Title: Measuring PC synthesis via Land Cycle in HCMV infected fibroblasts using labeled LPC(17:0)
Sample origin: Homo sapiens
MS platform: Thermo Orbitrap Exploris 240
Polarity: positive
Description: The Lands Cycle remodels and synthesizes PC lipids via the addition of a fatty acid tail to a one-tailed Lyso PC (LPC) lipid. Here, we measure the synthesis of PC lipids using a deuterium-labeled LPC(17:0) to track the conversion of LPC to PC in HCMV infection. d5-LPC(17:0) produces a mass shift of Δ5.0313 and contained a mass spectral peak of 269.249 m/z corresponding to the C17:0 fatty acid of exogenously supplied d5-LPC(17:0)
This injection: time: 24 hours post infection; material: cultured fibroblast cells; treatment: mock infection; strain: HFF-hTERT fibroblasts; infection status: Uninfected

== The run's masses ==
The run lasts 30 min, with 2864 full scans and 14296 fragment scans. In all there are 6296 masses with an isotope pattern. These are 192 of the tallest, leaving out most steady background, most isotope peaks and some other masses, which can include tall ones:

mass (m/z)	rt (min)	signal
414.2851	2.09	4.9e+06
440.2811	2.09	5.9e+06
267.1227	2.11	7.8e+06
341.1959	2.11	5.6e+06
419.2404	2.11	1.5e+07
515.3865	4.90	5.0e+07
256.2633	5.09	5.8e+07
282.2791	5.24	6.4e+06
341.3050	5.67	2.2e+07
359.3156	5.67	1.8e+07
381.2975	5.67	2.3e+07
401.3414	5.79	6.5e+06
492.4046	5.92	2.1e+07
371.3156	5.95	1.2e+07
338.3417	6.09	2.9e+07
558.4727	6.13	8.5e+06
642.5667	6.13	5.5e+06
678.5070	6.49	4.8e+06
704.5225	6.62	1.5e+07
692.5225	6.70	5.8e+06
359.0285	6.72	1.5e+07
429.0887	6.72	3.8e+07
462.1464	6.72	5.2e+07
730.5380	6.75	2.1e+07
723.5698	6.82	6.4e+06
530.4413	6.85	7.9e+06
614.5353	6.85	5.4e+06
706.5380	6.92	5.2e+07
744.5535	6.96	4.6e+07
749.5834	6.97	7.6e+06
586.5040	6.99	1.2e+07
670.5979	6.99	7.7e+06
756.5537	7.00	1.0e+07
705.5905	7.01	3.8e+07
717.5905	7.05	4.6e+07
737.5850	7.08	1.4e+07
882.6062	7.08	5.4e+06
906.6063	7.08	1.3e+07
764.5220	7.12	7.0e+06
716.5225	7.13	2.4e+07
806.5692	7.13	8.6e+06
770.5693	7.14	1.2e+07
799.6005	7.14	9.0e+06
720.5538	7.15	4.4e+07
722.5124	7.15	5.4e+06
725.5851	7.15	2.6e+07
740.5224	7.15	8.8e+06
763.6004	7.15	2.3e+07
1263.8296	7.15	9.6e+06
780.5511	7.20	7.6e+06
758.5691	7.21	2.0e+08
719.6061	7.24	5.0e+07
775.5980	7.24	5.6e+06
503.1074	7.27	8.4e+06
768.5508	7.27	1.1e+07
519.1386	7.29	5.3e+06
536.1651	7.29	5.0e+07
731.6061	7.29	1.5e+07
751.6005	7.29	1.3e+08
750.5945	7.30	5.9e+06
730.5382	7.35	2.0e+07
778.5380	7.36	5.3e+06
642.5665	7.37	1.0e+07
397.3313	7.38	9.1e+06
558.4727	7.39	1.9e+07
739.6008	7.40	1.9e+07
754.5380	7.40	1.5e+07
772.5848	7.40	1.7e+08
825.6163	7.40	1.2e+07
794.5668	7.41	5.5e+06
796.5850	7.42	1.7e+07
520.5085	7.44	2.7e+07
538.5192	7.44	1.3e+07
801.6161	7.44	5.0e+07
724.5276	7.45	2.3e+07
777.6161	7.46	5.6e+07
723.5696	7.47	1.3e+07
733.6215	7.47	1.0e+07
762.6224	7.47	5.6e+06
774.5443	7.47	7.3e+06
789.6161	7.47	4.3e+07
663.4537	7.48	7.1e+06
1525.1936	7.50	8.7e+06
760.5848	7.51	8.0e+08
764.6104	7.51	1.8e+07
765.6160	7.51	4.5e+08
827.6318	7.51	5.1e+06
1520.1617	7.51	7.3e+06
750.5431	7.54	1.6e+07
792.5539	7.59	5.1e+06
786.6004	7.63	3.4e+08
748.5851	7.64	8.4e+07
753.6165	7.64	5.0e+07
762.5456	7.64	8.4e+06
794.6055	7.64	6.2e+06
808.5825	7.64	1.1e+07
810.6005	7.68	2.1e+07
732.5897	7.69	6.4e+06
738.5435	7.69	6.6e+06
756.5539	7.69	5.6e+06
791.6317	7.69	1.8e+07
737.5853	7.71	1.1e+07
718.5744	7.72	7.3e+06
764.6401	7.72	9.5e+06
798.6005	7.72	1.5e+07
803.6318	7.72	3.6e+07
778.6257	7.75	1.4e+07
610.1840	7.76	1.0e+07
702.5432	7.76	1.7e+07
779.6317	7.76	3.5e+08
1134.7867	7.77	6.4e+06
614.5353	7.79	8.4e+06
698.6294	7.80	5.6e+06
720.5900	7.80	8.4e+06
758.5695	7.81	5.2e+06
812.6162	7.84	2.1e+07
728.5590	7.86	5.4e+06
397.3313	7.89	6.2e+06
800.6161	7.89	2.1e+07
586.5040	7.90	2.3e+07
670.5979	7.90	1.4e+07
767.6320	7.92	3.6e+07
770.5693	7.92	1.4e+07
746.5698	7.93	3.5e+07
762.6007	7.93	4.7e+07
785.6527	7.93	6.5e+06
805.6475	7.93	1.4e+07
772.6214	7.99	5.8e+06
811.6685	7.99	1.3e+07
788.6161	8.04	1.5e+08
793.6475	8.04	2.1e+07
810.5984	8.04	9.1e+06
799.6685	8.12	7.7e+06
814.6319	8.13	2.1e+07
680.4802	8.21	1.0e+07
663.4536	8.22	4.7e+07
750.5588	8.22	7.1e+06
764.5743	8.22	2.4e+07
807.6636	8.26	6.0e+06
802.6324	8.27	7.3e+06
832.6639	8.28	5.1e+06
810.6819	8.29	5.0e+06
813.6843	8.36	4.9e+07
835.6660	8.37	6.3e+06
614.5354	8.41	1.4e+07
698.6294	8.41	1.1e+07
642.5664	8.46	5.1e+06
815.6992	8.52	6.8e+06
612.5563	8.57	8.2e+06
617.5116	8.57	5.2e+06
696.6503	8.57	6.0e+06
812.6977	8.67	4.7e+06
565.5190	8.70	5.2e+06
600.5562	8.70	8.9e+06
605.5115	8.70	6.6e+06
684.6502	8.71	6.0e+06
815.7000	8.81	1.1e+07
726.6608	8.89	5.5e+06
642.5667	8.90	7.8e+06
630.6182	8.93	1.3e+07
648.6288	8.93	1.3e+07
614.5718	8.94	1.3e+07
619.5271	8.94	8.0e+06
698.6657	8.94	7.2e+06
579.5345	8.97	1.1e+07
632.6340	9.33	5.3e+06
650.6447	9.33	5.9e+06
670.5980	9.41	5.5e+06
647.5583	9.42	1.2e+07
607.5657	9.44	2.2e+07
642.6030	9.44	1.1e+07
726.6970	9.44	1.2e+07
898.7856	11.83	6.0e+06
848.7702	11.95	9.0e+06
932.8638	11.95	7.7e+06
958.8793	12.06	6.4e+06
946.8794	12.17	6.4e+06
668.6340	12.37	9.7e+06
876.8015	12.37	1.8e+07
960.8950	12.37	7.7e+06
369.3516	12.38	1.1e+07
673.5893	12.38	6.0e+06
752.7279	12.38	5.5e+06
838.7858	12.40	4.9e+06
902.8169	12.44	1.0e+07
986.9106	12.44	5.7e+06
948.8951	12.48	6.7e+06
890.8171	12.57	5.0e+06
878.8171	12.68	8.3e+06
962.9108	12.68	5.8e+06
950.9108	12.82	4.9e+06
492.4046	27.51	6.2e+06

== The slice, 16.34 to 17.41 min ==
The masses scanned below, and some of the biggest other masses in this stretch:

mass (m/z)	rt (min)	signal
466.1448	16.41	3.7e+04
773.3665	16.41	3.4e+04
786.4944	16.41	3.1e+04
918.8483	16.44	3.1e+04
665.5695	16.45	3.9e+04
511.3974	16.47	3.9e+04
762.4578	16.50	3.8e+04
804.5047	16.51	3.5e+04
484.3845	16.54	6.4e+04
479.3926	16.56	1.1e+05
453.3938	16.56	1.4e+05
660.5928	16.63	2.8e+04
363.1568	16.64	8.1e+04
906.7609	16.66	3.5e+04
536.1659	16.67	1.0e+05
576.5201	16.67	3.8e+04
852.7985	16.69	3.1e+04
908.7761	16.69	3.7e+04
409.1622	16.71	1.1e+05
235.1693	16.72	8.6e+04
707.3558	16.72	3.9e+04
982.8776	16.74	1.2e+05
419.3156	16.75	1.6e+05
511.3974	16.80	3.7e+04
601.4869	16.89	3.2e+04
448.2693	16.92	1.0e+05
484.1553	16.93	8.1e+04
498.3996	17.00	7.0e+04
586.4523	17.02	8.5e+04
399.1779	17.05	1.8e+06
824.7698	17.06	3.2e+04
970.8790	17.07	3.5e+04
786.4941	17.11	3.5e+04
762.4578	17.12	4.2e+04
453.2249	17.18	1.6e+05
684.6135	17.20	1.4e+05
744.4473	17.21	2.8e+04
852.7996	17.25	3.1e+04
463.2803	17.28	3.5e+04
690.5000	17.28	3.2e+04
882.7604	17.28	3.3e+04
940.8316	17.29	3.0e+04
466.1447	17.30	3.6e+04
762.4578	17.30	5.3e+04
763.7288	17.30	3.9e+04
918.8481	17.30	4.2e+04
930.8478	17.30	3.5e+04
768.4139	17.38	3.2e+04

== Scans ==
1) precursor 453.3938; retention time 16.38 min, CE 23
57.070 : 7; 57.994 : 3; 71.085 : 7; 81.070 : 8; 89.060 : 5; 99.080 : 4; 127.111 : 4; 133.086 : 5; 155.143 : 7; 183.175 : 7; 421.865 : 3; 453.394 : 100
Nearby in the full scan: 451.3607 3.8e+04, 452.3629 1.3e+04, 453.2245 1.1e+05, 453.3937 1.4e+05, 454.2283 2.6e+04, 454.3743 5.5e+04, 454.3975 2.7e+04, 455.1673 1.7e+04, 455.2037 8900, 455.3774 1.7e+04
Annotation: Composition C28H53O4+; not identified further.
Peaks: 453.394 = precursor | 183.175 = C12H23O+ | 155.143 = C10H19O+ | 127.111 = C8H15O+ | 99.080 = C6H11O+ | 81.070 = C6H9+ | 71.085 = C5H11+ | 57.070 = C4H9+

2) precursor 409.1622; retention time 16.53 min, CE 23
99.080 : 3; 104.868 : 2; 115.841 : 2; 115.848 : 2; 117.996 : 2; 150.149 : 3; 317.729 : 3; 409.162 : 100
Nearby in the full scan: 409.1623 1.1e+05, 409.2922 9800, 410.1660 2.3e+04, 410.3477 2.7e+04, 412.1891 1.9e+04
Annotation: Tentative composition C22H26NaO6+. Another ion of the same compound would help confirm this.

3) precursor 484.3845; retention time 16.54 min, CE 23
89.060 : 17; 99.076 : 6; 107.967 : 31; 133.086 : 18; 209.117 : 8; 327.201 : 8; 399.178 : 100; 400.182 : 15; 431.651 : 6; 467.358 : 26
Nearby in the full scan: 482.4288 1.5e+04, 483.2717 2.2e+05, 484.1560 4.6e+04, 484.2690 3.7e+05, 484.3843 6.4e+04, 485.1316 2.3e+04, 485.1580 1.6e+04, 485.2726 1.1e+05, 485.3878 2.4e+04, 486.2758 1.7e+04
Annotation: Ion C24H54NO8+, likely [M+NH4]+ of C24H50O8; structure open. The spectrum may be mixed.

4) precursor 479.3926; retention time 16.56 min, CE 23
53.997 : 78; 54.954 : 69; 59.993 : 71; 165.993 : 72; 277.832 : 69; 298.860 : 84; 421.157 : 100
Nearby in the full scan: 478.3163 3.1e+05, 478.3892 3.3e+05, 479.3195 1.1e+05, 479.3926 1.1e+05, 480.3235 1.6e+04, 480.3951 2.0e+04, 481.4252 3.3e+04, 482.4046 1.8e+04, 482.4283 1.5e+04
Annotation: Tentative composition C29H52NO4+. What was isolated is the M+1 isotope of that ion.

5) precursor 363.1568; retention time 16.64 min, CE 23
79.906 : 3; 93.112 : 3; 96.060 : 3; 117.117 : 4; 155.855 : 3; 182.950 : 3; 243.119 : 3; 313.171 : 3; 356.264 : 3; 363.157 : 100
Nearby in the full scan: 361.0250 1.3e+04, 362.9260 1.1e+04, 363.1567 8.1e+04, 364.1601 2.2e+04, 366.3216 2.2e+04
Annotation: Tentative composition C21H24NaO4+. Another ion of the same compound would help confirm this.

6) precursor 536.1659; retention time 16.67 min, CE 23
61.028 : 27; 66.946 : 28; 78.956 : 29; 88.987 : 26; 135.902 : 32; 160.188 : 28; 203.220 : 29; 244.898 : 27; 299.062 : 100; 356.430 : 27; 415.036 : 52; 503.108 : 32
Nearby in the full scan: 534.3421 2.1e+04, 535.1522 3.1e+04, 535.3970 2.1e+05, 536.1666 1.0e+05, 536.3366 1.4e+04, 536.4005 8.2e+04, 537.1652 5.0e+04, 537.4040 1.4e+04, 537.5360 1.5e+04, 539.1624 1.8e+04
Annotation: Likely siloxane background ion. This scan alone may not settle the call.

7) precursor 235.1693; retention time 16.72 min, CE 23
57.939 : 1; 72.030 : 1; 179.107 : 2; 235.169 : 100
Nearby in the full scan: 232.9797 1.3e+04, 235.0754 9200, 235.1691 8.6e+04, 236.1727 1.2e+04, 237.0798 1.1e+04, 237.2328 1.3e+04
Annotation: Tentative composition C15H23O2+.

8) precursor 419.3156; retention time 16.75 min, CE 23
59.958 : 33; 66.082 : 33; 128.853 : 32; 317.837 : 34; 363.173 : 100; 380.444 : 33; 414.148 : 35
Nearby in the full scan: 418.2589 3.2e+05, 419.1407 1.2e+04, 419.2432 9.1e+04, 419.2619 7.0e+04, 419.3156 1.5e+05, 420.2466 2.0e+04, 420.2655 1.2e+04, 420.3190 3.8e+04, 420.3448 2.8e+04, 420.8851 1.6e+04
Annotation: Tentative composition C26H43O4+. This scan alone may not settle the call. Some main peaks are unassigned, so the spectrum may be mixed. The spectrum may be mixed.

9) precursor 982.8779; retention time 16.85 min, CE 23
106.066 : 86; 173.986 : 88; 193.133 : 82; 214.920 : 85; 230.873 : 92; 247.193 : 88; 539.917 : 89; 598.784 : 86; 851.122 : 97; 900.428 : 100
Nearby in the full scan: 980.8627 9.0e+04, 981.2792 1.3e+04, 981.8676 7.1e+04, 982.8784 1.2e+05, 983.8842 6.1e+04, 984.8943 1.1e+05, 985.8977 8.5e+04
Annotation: Tentative composition C63H116NO6+. This scan alone may not settle the call. Some main peaks are unassigned, so the spectrum may be mixed.

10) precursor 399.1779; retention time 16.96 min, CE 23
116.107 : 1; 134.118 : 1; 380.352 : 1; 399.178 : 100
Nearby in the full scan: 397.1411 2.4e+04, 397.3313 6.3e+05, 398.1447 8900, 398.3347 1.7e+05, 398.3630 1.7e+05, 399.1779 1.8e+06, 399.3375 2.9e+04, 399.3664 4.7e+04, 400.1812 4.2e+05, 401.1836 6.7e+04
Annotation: Tentative composition C21H28NaO6+. Another ion of the same compound would help confirm this.

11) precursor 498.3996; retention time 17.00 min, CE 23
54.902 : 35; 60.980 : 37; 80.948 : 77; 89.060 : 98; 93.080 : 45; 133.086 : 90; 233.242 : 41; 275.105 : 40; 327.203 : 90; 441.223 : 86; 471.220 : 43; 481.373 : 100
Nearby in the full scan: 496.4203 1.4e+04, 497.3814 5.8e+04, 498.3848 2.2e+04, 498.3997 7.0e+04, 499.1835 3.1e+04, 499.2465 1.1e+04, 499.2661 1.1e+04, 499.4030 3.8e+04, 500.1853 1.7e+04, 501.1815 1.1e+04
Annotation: Tentative composition C25H56NO8+. This spectrum alone may not be enough to confirm it.

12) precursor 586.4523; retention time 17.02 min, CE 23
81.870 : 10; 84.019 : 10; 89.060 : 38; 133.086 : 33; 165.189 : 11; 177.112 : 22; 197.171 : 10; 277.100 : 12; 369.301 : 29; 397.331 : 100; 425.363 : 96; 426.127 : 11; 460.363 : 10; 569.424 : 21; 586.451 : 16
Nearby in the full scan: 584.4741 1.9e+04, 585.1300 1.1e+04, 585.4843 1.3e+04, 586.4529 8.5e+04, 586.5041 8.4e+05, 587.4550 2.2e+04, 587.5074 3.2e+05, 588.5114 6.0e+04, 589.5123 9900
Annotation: Tentative composition C29H64NO10+. The spectrum may be mixed.
Peaks: 586.451 = precursor | 569.424 = C29H61O10+ | 425.363 = C26H49O4+ | 177.112 = C8H17O4+ | 133.086 = C6H13O3+ | 89.060 = C4H9O2+

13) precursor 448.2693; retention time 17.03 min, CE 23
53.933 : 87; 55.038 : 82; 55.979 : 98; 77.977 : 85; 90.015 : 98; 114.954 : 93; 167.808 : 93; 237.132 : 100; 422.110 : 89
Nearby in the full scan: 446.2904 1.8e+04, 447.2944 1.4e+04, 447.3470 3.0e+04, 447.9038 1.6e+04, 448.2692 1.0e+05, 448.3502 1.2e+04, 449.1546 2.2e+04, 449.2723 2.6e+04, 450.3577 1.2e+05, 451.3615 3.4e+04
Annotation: Tentative composition C25H38NO6+. Some main peaks are unassigned, so the spectrum may be mixed.

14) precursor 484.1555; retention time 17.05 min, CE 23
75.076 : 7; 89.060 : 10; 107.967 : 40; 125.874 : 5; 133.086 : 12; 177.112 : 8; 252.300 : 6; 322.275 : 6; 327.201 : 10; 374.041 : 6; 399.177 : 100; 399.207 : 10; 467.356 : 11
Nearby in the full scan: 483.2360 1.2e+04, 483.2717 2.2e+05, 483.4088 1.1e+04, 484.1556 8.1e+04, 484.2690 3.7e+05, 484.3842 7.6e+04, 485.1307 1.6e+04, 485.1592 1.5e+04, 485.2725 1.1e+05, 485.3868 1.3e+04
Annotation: No confident match or formula. The spectrum may be mixed.

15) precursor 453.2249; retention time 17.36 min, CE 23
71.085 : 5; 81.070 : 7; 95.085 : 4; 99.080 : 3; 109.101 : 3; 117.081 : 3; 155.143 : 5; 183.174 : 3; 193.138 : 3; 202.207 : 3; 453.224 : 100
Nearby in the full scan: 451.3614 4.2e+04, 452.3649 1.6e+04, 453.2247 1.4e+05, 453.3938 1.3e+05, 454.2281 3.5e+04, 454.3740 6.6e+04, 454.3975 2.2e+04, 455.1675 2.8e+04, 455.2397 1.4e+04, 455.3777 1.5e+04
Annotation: Tentative composition C25H34NaO6+. This scan alone may not settle the call.
Peaks: 453.224 = precursor | 183.174 = C12H23O+ | 155.143 = C10H19O+ | 109.101 = C8H13+ | 99.080 = C6H11O+ | 95.085 = C7H11+ | 81.070 = C6H9+ | 71.085 = C5H11+

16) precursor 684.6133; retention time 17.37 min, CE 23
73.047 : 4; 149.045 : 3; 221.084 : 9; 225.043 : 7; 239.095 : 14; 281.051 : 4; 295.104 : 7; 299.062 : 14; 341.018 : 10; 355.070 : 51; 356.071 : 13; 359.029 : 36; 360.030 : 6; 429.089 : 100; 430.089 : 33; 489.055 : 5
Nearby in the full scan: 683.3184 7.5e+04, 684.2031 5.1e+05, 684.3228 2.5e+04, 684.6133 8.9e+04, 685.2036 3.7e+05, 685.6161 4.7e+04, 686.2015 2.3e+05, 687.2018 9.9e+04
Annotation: Likely siloxane background ion. The spectrum may be mixed.

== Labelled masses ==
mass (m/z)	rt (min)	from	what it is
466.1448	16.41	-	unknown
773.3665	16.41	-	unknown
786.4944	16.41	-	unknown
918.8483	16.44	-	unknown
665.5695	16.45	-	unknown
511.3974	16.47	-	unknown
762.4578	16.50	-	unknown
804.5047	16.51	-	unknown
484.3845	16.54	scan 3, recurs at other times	probably C24H50O8 [M+NH4]+ (the spectrum may be mixed) (perhaps background, or a peak's tail)
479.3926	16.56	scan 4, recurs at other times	perhaps an isotope peak of C29H52NO4+ (perhaps background, or a peak's tail)
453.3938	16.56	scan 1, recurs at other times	C28H53O4+ (perhaps background, or a peak's tail)
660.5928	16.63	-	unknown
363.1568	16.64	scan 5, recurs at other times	tentatively C21H24NaO4+ (perhaps background, or a peak's tail)
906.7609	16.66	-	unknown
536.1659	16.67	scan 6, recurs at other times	probably a siloxane background ion (perhaps background, or a peak's tail)
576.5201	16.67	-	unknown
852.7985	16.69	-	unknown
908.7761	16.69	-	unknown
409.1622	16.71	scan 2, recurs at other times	tentatively C22H26NaO6+ (perhaps background, or a peak's tail)
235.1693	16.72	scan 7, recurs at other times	tentatively C15H23O2+ (perhaps background, or a peak's tail)
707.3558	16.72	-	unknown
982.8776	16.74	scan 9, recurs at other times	tentatively C63H116NO6+ (the spectrum may be mixed) (perhaps background, or a peak's tail)
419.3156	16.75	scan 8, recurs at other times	tentatively C26H43O4+ (the spectrum may be mixed) (perhaps background, or a peak's tail)
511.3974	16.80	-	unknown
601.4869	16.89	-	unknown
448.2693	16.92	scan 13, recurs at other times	tentatively C25H38NO6+ (the spectrum may be mixed) (perhaps background, or a peak's tail)
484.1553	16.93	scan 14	unknown
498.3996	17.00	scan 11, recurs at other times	tentatively C25H56NO8+ (perhaps background, or a peak's tail)
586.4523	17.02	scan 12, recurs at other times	tentatively C29H64NO10+ (the spectrum may be mixed) (perhaps background, or a peak's tail)
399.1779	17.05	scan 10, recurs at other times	tentatively C21H28NaO6+ (perhaps background, or a peak's tail)
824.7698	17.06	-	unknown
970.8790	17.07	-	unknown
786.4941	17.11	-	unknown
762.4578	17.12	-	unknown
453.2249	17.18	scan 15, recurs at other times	tentatively C25H34NaO6+ (perhaps background, or a peak's tail)
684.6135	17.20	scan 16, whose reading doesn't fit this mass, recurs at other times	unknown (perhaps background, or a peak's tail)
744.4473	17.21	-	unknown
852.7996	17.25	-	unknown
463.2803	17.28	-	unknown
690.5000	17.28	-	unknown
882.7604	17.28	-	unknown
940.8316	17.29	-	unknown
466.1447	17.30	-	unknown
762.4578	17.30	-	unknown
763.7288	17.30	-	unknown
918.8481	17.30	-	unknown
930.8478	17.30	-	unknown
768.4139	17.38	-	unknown